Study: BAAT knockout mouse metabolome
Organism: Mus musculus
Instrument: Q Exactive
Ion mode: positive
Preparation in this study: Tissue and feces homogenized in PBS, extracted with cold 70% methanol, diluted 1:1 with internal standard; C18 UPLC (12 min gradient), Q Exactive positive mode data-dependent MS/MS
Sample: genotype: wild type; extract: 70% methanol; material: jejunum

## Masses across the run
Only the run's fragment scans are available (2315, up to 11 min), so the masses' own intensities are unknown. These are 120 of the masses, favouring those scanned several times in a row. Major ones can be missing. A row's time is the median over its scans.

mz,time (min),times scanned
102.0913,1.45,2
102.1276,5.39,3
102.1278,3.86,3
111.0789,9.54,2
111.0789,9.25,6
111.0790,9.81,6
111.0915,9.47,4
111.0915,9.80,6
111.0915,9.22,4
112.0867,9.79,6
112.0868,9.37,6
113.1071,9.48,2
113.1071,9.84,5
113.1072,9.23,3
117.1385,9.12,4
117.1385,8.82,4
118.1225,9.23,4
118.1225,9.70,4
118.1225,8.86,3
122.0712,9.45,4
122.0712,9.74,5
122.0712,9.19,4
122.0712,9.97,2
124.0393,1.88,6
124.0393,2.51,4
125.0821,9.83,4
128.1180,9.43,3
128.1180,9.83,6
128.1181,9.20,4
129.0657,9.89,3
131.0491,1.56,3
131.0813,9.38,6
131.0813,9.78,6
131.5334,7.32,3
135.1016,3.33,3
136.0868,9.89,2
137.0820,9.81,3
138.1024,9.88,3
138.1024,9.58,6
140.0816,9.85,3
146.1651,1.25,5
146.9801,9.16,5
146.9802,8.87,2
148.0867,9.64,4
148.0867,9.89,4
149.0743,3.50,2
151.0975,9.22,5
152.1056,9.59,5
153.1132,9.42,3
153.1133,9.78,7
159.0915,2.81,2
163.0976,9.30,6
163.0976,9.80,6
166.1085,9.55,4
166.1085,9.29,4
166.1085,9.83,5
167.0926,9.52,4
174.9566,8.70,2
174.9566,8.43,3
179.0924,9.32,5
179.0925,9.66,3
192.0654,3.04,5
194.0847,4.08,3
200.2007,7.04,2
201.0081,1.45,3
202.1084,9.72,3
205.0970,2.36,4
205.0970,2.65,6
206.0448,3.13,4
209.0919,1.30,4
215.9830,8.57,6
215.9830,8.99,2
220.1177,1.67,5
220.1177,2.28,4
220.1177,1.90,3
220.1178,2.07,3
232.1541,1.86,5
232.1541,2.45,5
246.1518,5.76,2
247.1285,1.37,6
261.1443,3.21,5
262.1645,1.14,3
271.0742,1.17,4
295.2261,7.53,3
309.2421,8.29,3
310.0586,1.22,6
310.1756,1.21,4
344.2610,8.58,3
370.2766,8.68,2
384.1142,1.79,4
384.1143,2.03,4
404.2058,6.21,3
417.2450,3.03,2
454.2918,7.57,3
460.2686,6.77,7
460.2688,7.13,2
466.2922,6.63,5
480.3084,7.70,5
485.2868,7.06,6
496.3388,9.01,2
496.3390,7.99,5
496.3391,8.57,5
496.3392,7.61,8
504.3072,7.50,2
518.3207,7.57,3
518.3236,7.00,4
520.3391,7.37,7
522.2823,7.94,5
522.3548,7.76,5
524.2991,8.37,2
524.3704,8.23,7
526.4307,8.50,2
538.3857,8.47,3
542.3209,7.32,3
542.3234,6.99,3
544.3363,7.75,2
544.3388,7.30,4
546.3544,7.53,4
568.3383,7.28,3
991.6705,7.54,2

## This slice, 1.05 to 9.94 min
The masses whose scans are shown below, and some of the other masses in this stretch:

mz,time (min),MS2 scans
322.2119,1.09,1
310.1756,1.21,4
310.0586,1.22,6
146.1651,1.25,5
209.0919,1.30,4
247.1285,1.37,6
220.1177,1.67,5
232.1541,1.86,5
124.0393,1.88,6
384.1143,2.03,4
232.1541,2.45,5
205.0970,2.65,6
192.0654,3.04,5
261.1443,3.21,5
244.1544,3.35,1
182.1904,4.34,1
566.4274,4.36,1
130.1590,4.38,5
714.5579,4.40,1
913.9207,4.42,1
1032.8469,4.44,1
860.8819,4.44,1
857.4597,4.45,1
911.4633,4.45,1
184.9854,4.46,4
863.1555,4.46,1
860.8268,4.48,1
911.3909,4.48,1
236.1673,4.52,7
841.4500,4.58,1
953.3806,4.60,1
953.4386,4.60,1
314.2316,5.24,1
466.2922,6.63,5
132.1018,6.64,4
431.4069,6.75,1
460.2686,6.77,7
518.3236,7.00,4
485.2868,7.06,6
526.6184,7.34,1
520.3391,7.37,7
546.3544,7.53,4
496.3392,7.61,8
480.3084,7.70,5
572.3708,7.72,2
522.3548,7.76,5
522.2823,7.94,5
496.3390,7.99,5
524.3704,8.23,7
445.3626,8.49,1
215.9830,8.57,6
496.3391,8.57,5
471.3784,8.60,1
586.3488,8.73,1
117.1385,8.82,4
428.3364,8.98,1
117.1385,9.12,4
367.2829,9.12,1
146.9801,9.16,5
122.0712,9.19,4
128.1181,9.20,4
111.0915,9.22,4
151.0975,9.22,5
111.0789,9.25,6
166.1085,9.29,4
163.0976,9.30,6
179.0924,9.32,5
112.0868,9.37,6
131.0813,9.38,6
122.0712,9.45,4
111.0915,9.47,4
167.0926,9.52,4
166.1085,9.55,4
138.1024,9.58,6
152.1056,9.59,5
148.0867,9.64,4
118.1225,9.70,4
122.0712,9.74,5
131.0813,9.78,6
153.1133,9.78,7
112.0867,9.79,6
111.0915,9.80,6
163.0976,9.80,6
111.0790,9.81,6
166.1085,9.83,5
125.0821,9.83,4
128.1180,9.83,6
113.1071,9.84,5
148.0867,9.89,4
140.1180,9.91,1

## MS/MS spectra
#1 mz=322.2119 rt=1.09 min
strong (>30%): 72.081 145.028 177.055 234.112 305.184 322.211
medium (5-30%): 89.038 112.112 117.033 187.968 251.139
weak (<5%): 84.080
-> Likely formula C17H27N3O3 ([M+H]+, ion C17H28N3O3+). (p = 0.98).
Peaks:
- 72.081 = C4H10N+
- 84.080 = C5H10N+
- 89.038 = C7H5+
- 112.112 = C7H14N+
- 117.033 = C8H5O+
- 145.028 = C9H5O2+
- 177.055 = C10H9O3+
- 234.112 = C13H16NO3+ (C4H12N2 lost)
- 251.139 = C13H19N2O3+ (C4H9N lost)
- 322.211 = C17H28N3O3+ precursor
Possible structures for C17H27N3O3 [M+H]+ (probability):
- COc1cc(C=CC(=O)NCCCNCCCCN)ccc1O (in silico), p=0.18
- COc1cc(C=CC(=O)NCCCCNCCCN)ccc1O, p=0.16
- other, p=0.66

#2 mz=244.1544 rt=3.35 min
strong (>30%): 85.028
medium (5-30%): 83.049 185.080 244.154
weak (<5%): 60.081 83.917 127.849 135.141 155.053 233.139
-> Fragments are those of a acylcarnitine. Mass fits CAR 5:1, C12H21NO4, as [M+H]+.
Peaks:
- 60.081 = C3H10N+
- 83.049 = C5H7O+
- 85.028 = C4H5O2+
- 185.080 = C9H13O4+ (C3H9N lost)
- 244.154 = C12H22NO4+ precursor

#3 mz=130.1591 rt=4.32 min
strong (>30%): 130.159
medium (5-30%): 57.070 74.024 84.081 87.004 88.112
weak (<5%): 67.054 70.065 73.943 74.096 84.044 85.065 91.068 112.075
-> Composition C8H20N+; not identified further.

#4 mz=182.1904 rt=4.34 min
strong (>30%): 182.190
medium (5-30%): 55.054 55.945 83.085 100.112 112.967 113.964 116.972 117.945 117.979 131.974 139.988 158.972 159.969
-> Composition C12H24N+; not identified further.

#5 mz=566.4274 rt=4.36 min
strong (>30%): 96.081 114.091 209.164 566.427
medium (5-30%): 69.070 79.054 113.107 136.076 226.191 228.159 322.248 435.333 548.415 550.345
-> Best ion formula, uncertain: C30H56N5O5+. (p = 0.59). Class: Lactams.
Peaks:
- 69.070 = C5H9+
- 79.054 = C6H7+
- 96.081 = C6H10N+
- 113.107 = C6H13N2+
- 114.091 = C6H12NO+
- 136.076 = C8H10NO+
- 209.164 = C12H21N2O+
- 226.191 = C12H24N3O+
- 228.159 = C12H22NO3+
- 322.248 = C18H32N3O2+
- 435.333 = C24H43N4O3+
- 548.415 = C30H54N5O4+ (H2O lost)
- 566.427 = C30H56N5O5+ precursor
Possible structures for C30H55N5O5 [M+H]+ (probability):
- O=C1CCCCCNC(=O)CCCCCNC(=O)CCCCCNC(=O)CCCCCNC(=O)CCCCCN1, p=0.48
- other, p=0.52

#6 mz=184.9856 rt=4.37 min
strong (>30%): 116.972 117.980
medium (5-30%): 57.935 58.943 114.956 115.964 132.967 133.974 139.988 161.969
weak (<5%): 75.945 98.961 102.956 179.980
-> Likely inorganic or metal-containing ion. (p = 0.80)

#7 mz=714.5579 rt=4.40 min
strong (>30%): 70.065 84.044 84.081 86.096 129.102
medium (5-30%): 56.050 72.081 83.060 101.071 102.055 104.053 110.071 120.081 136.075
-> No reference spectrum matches. No confident formula. Small ions: 136.075 C8H10NO+, 129.102 C6H13N2O+, 120.081 C8H10N+, 110.071 C5H8N3+, 102.055 C4H8NO2+, 101.071 C4H9N2O+, 86.096 C5H12N+, 84.081 C5H10N+, 84.044 C4H6NO+, 83.060 C4H7N2+, 72.081 C4H10N+, 70.065 C4H8N+, 56.050 C3H6N+. Commonly read as 120.081 (phenylalanine immonium), 86.096 (leucine or isoleucine immonium), 84.081 (lysine or pipecolate immonium), though other structures fit.

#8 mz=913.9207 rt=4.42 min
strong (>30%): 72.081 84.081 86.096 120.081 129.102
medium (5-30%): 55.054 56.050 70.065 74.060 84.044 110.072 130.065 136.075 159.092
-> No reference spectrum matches. No confident formula. Small ions: 159.092 C10H11N2+, 136.075 C8H10NO+, 130.065 C9H8N+, 129.102 C6H13N2O+, 120.081 C8H10N+, 110.072 C5H8N3+, 86.096 C5H12N+, 84.081 C5H10N+, 84.044 C4H6NO+, 74.060 C3H8NO+, 72.081 C4H10N+, 70.065 C4H8N+, 56.050 C3H6N+, 55.054 C4H7+. Commonly read as 159.092 (tryptophan immonium), 130.065 (indole methylene), 120.081 (phenylalanine immonium), though other structures fit.

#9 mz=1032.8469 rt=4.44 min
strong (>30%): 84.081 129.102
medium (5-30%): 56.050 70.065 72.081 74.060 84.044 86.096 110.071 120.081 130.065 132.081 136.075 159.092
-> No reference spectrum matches. No confident formula. Small ions: 159.092 C10H11N2+, 136.075 C8H10NO+, 132.081 C9H10N+, 130.065 C9H8N+, 129.102 C6H13N2O+, 120.081 C8H10N+, 110.071 C5H8N3+, 86.096 C5H12N+, 84.081 C5H10N+, 84.044 C4H6NO+, 74.060 C3H8NO+, 72.081 C4H10N+, 70.065 C4H8N+, 56.050 C3H6N+. Commonly read as 136.075 (tyrosine immonium), 120.081 (phenylalanine immonium), 110.071 (histidine immonium), though other structures fit.

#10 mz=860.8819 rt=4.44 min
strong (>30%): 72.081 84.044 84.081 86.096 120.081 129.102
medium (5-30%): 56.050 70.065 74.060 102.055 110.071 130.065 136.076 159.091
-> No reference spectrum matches. No confident formula. Small ions: 159.091 C10H11N2+, 136.076 C8H10NO+, 130.065 C9H8N+, 129.102 C6H13N2O+, 120.081 C8H10N+, 110.071 C5H8N3+, 102.055 C4H8NO2+, 86.096 C5H12N+, 84.081 C5H10N+, 84.044 C4H6NO+, 74.060 C3H8NO+, 72.081 C4H10N+, 70.065 C4H8N+, 56.050 C3H6N+. Commonly read as 159.091 (tryptophan immonium), 136.076 (tyrosine immonium), 130.065 (indole methylene), though other structures fit.

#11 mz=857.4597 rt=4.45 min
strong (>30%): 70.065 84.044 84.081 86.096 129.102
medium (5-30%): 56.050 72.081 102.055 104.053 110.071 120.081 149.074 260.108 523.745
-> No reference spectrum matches. No confident formula. Small ions: 129.102 C6H13N2O+, 120.081 C8H10N+, 110.071 C5H8N3+, 102.055 C4H8NO2+, 86.096 C5H12N+, 84.081 C5H10N+, 84.044 C4H6NO+, 72.081 C4H10N+, 70.065 C4H8N+, 56.050 C3H6N+. Commonly read as 110.071 (histidine immonium), 86.096 (leucine or isoleucine immonium), 84.081 (lysine or pipecolate immonium), though other structures fit.

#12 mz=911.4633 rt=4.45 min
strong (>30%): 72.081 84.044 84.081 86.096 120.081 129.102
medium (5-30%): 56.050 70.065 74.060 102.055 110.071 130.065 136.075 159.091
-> Best ion formula, uncertain: C46H64N8NaO10+. This ion alone may not settle the call. (p = 0.65).
Peaks:
- 56.050 = C3H6N+
- 70.065 = C4H8N+
- 72.081 = C4H10N+
- 74.060 = C3H8NO+
- 84.044 = C4H6NO+
- 84.081 = C5H10N+
- 86.096 = C5H12N+
- 102.055 = C4H8NO2+
- 110.071 = C5H8N3+
- 120.081 = C8H10N+
- 129.102 = C6H13N2O+
- 130.065 = C9H8N+
- 136.075 = C8H10NO+
- 159.091 = C10H11N2+

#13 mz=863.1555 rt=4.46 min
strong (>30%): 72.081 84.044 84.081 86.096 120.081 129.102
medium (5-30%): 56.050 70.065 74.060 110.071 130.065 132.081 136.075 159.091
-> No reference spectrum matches. No confident formula. Small ions: 159.091 C10H11N2+, 136.075 C8H10NO+, 132.081 C9H10N+, 130.065 C9H8N+, 129.102 C6H13N2O+, 120.081 C8H10N+, 110.071 C5H8N3+, 86.096 C5H12N+, 84.081 C5H10N+, 84.044 C4H6NO+, 74.060 C3H8NO+, 72.081 C4H10N+, 70.065 C4H8N+, 56.050 C3H6N+. Commonly read as 159.091 (tryptophan immonium), 136.075 (tyrosine immonium), 130.065 (indole methylene), though other structures fit.

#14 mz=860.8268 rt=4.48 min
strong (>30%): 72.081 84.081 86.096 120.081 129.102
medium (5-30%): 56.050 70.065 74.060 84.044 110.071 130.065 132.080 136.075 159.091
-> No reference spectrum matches. No confident formula. Small ions: 159.091 C10H11N2+, 136.075 C8H10NO+, 132.080 C9H10N+, 130.065 C9H8N+, 129.102 C6H13N2O+, 120.081 C8H10N+, 110.071 C5H8N3+, 86.096 C5H12N+, 84.081 C5H10N+, 84.044 C4H6NO+, 74.060 C3H8NO+, 72.081 C4H10N+, 70.065 C4H8N+, 56.050 C3H6N+. Commonly read as 159.091 (tryptophan immonium), 136.075 (tyrosine immonium), 130.065 (indole methylene), though other structures fit.

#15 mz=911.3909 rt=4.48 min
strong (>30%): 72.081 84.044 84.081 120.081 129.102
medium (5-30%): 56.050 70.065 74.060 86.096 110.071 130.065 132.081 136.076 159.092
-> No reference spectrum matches. No confident formula. Small ions: 159.092 C10H11N2+, 136.076 C8H10NO+, 132.081 C9H10N+, 130.065 C9H8N+, 129.102 C6H13N2O+, 120.081 C8H10N+, 110.071 C5H8N3+, 86.096 C5H12N+, 84.081 C5H10N+, 84.044 C4H6NO+, 74.060 C3H8NO+, 72.081 C4H10N+, 70.065 C4H8N+, 56.050 C3H6N+. Commonly read as 159.092 (tryptophan immonium), 136.076 (tyrosine immonium), 120.081 (phenylalanine immonium), though other structures fit.

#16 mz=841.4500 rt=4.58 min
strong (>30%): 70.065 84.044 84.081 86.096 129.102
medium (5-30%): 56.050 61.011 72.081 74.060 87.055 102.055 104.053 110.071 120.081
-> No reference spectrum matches. No confident formula. Small ions: 129.102 C6H13N2O+, 120.081 C8H10N+, 110.071 C5H8N3+, 102.055 C4H8NO2+, 87.055 C3H7N2O+, 86.096 C5H12N+, 84.081 C5H10N+, 84.044 C4H6NO+, 74.060 C3H8NO+, 72.081 C4H10N+, 70.065 C4H8N+, 56.050 C3H6N+. Commonly read as 120.081 (phenylalanine immonium), 86.096 (leucine or isoleucine immonium), 84.081 (lysine or pipecolate immonium), though other structures fit.

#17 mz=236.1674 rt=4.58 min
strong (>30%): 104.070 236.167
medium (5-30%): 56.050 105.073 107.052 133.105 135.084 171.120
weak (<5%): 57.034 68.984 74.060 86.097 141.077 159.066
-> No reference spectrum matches. Candidate ion formulas, none certain: C11H26NO2S+, score 0.84. The first would be C11H25NO2S as [M+H]+. Assuming C11H26NO2S+: fragment formulas: 171.120 C10H19S+, 135.084 C6H15OS+, 133.105 C7H17S+, 107.052 C4H11OS+, 104.070 C4H10NO2+, 74.060 C3H8NO+, 56.050 C3H6N+.

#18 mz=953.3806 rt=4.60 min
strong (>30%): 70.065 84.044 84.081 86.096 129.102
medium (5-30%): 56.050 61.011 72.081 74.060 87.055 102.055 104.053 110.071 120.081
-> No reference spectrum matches. No confident formula. Small ions: 129.102 C6H13N2O+, 120.081 C8H10N+, 110.071 C5H8N3+, 102.055 C4H8NO2+, 87.055 C3H7N2O+, 86.096 C5H12N+, 84.081 C5H10N+, 84.044 C4H6NO+, 74.060 C3H8NO+, 72.081 C4H10N+, 70.065 C4H8N+, 56.050 C3H6N+. Commonly read as 120.081 (phenylalanine immonium), 86.096 (leucine or isoleucine immonium), 84.081 (lysine or pipecolate immonium), though other structures fit.

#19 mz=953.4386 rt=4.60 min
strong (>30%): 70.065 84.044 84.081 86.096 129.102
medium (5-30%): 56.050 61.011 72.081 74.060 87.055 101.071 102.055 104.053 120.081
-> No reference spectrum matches. No confident formula. Small ions: 129.102 C6H13N2O+, 120.081 C8H10N+, 102.055 C4H8NO2+, 101.071 C4H9N2O+, 87.055 C3H7N2O+, 86.096 C5H12N+, 84.081 C5H10N+, 84.044 C4H6NO+, 74.060 C3H8NO+, 72.081 C4H10N+, 70.065 C4H8N+, 56.050 C3H6N+. Commonly read as 120.081 (phenylalanine immonium), 86.096 (leucine or isoleucine immonium), 84.081 (lysine or pipecolate immonium), though other structures fit.

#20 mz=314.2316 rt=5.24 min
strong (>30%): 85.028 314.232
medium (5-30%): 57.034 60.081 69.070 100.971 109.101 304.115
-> Composition C17H32NO4+; not identified further. (p = 1.00). Class: Fatty Acyls.
Peaks:
- 57.034 = C3H5O+
- 60.081 = C3H10N+
- 69.070 = C5H9+
- 85.028 = C4H5O2+
- 109.101 = C8H13+
- 314.232 = C17H32NO4+ precursor

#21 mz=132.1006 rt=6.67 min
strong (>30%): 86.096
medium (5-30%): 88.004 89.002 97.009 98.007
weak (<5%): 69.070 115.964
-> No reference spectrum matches. No confident formula. Precursor loses CH2O2 to 86.096. Small ions: 86.096 C5H12N+. Commonly read as 86.096 (leucine or isoleucine immonium), though other structures fit.

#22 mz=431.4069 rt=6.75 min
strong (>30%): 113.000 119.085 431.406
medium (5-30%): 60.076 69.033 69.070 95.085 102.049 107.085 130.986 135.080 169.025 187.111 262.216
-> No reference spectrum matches. No confident formula. Small ions: 135.080 C9H11O+, 119.085 C9H11+, 107.085 C8H11+, 95.085 C7H11+, 69.070 C5H9+, 69.033 C4H5O+.

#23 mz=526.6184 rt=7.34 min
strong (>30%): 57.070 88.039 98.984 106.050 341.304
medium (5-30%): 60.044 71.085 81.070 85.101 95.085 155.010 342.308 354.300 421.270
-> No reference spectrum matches. No confident formula. Small ions: 106.050 C3H8NO3+, 95.085 C7H11+, 88.039 C3H6NO2+, 85.101 C6H13+, 81.070 C6H9+, 71.085 C5H11+, 60.044 C2H6NO+, 57.070 C4H9+.

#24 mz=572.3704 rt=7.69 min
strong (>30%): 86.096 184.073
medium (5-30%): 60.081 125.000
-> Lipid LPC 22:4 (C30H54NO7P, [M+H]+); chains and positions are not fixed. (p = 0.95).
Peaks:
- 60.081 = C3H10N+
- 86.096 = C5H12N+
- 125.000 = C2H6O4P+
- 184.073 = C5H15NO4P+

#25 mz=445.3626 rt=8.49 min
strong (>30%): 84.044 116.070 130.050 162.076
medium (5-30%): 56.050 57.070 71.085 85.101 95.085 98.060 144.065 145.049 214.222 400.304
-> Likely formula C24H45NO5 ([M+NH4]+, ion C24H49N2O5+). (p = 0.92).
Peaks:
- 56.050 = C3H6N+
- 57.070 = C4H9+
- 71.085 = C5H11+
- 84.044 = C4H6NO+
- 85.101 = C6H13+
- 95.085 = C7H11+
- 98.060 = C5H8NO+
- 116.070 = C5H10NO2+
- 130.050 = C5H8NO3+
- 144.065 = C6H10NO3+
- 145.049 = C6H9O4+
- 162.076 = C6H12NO4+
- 400.304 = C22H42NO5+ (C2H7N lost)
Possible structures for C24H45NO5 [M+NH4]+ (probability):
- 2-(octadecanoylamino)hexanedioic acid, CCCCCCCCCCCCCCCCCC(=O)NC(CCCC(=O)O)C(=O)O (in silico), p=0.19
- other, p=0.81

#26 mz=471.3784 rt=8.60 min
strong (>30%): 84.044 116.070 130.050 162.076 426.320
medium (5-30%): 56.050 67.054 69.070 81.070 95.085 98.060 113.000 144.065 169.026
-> Likely formula C26H47NO5 ([M+NH4]+, ion C26H51N2O5+). (p = 0.92). Class: Carboxylic acids and derivatives.
Peaks:
- 56.050 = C3H6N+
- 67.054 = C5H7+
- 69.070 = C5H9+
- 81.070 = C6H9+
- 84.044 = C4H6NO+
- 95.085 = C7H11+
- 98.060 = C5H8NO+
- 116.070 = C5H10NO2+
- 130.050 = C5H8NO3+
- 144.065 = C6H10NO3+
- 162.076 = C6H12NO4+
- 426.320 = C24H44NO5+ (C2H7N lost)

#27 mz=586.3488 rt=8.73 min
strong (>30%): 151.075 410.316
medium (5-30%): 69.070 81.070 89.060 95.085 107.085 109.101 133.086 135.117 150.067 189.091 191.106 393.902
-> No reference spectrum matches. Candidate ion formulas, none certain: C30H53NO8P+, score 0.26. Precursor loses C6H8O6 to 410.316. Small ions: 151.075 C9H11O2+, 135.117 C10H15+, 133.086 C6H13O3+, 109.101 C8H13+, 107.085 C8H11+, 95.085 C7H11+, 89.060 C4H9O2+, 81.070 C6H9+, 69.070 C5H9+.

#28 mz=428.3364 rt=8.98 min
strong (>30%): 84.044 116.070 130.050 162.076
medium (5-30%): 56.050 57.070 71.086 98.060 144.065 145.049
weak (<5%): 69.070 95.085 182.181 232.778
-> Composition C24H46NO5+; not identified further. (p = 1.00). Class: Carboxylic acids and derivatives.
Peaks:
- 56.050 = C3H6N+
- 57.070 = C4H9+
- 69.070 = C5H9+
- 71.086 = C5H11+
- 84.044 = C4H6NO+
- 95.085 = C7H11+
- 98.060 = C5H8NO+
- 116.070 = C5H10NO2+
- 130.050 = C5H8NO3+
- 144.065 = C6H10NO3+
- 145.049 = C6H9O4+
- 162.076 = C6H12NO4+

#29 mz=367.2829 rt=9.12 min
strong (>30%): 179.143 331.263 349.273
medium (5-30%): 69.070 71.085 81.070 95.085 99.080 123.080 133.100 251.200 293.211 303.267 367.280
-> Likely formula C22H38O4 ([M+H]+, ion C22H39O4+). (p = 0.91).
Peaks:
- 69.070 = C5H9+
- 71.085 = C5H11+
- 81.070 = C6H9+
- 95.085 = C7H11+
- 99.080 = C6H11O+
- 123.080 = C8H11O+
- 133.100 = C10H13+
- 179.143 = C12H19O+
- 251.200 = C16H27O2+
- 293.211 = C18H29O3+ (C4H10O lost)
- 303.267 = C21H35O+ (CH2O2 + H2O lost)
- 331.263 = C22H35O2+ (2 H2O lost)
- 349.273 = C22H37O3+ (H2O lost)
- 367.280 = C22H39O4+ precursor

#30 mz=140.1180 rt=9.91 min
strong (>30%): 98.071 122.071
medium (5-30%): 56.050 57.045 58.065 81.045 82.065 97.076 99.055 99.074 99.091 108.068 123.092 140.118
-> Composition C7H14N3+; not identified further. (p = 1.00).
Peaks:
- 56.050 = C3H6N+ (C4H8N2 lost)
- 57.045 = C2H5N2+ (C5H9N lost)
- 58.065 = C3H8N+ (C4H6N2 lost)
- 81.045 = C4H5N2+ (C3H9N lost)
- 82.065 = C5H8N+ (C2H6N2 lost)
- 97.076 = C5H9N2+ (C2H5N lost)
- 98.071 = C4H8N3+ (C3H6 lost)
- 99.091 = C5H11N2+ (C2H3N lost)
- 108.068 = C6H8N2+•
- 123.092 = C7H11N2+ (NH3 lost)
- 140.118 = C7H14N3+ precursor

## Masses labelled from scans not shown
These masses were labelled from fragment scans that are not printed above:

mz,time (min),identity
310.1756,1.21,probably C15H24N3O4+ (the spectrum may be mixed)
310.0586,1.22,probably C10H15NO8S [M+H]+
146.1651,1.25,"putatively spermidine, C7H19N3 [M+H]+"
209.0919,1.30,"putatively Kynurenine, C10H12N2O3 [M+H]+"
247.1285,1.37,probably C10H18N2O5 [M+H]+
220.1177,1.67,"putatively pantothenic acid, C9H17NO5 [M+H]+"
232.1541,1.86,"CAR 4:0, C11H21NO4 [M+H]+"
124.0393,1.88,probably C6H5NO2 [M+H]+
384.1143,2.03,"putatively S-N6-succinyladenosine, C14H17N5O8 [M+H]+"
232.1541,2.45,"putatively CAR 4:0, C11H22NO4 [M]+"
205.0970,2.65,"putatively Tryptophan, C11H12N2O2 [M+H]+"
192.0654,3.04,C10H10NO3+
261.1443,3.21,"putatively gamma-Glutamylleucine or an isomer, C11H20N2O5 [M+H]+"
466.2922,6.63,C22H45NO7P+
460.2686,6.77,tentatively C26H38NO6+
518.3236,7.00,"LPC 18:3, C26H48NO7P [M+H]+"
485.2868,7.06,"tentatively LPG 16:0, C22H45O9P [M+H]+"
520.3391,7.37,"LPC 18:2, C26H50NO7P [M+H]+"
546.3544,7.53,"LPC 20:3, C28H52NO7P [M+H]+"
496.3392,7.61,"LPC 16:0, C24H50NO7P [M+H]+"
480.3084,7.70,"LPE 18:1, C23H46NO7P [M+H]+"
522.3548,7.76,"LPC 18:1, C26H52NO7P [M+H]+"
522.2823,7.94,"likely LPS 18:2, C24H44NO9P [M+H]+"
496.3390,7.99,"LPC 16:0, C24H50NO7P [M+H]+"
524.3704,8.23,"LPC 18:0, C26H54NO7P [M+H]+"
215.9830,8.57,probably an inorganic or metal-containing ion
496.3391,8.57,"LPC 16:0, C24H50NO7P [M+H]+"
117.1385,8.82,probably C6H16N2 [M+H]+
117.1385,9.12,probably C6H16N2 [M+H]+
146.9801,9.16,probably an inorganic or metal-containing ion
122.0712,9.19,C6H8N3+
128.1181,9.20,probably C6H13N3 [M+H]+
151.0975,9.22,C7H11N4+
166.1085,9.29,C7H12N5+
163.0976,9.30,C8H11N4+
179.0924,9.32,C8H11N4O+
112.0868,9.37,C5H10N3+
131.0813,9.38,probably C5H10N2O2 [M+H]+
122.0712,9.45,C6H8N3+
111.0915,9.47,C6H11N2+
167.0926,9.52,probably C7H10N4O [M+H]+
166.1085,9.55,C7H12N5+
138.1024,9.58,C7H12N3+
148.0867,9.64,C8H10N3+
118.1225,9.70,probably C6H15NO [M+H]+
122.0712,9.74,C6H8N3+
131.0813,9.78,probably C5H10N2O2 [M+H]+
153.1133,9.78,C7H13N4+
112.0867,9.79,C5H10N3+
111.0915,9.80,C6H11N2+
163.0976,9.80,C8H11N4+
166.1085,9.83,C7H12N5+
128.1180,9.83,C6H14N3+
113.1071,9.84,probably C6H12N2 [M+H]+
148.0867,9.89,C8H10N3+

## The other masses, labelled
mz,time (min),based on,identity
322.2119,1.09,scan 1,probably C17H27N3O3 [M+H]+
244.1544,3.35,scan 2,"CAR 5:1, C12H21NO4 [M+H]+"
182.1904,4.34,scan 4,probably C12H24N+
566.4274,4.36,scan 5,tentatively C30H56N5O5+
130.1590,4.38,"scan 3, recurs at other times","probably C8H20N+ (perhaps background, or a peak's tail)"
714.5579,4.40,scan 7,unassigned
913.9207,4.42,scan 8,unassigned
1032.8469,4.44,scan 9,unassigned
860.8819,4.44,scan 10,unassigned
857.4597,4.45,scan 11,unassigned
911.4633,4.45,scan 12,tentatively C46H64N8NaO10+
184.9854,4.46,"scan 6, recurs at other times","probably an inorganic or metal-containing ion (perhaps background, or a peak's tail)"
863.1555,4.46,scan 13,unassigned
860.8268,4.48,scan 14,unassigned
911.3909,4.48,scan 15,unassigned
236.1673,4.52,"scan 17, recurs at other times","unassigned (perhaps background, or a peak's tail)"
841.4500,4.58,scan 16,unassigned
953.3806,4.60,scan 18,unassigned
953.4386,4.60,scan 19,unassigned
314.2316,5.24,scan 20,C17H32NO4+
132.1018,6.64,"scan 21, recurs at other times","unassigned (perhaps background, or a peak's tail)"
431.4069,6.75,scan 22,unassigned
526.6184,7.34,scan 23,unassigned
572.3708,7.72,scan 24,"LPC 22:4, C30H54NO7P [M+H]+"
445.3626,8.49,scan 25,probably C24H45NO5 [M+NH4]+
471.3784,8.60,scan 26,probably C26H47NO5 [M+NH4]+
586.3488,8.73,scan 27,unassigned
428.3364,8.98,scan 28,C24H46NO5+
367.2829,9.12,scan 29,probably C22H38O4 [M+H]+
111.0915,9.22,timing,probably [M+H-NH3]+ of the molecule that gives 128.1181 (C6H13N3)
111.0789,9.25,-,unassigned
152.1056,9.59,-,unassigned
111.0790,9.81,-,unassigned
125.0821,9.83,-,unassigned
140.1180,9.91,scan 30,C7H14N3+

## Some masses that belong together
- At 9.20 min, 2 masses probably come from one molecule, C6H13N3: 128.1181 [M+H]+ and 111.0915 [M+H-NH3]+.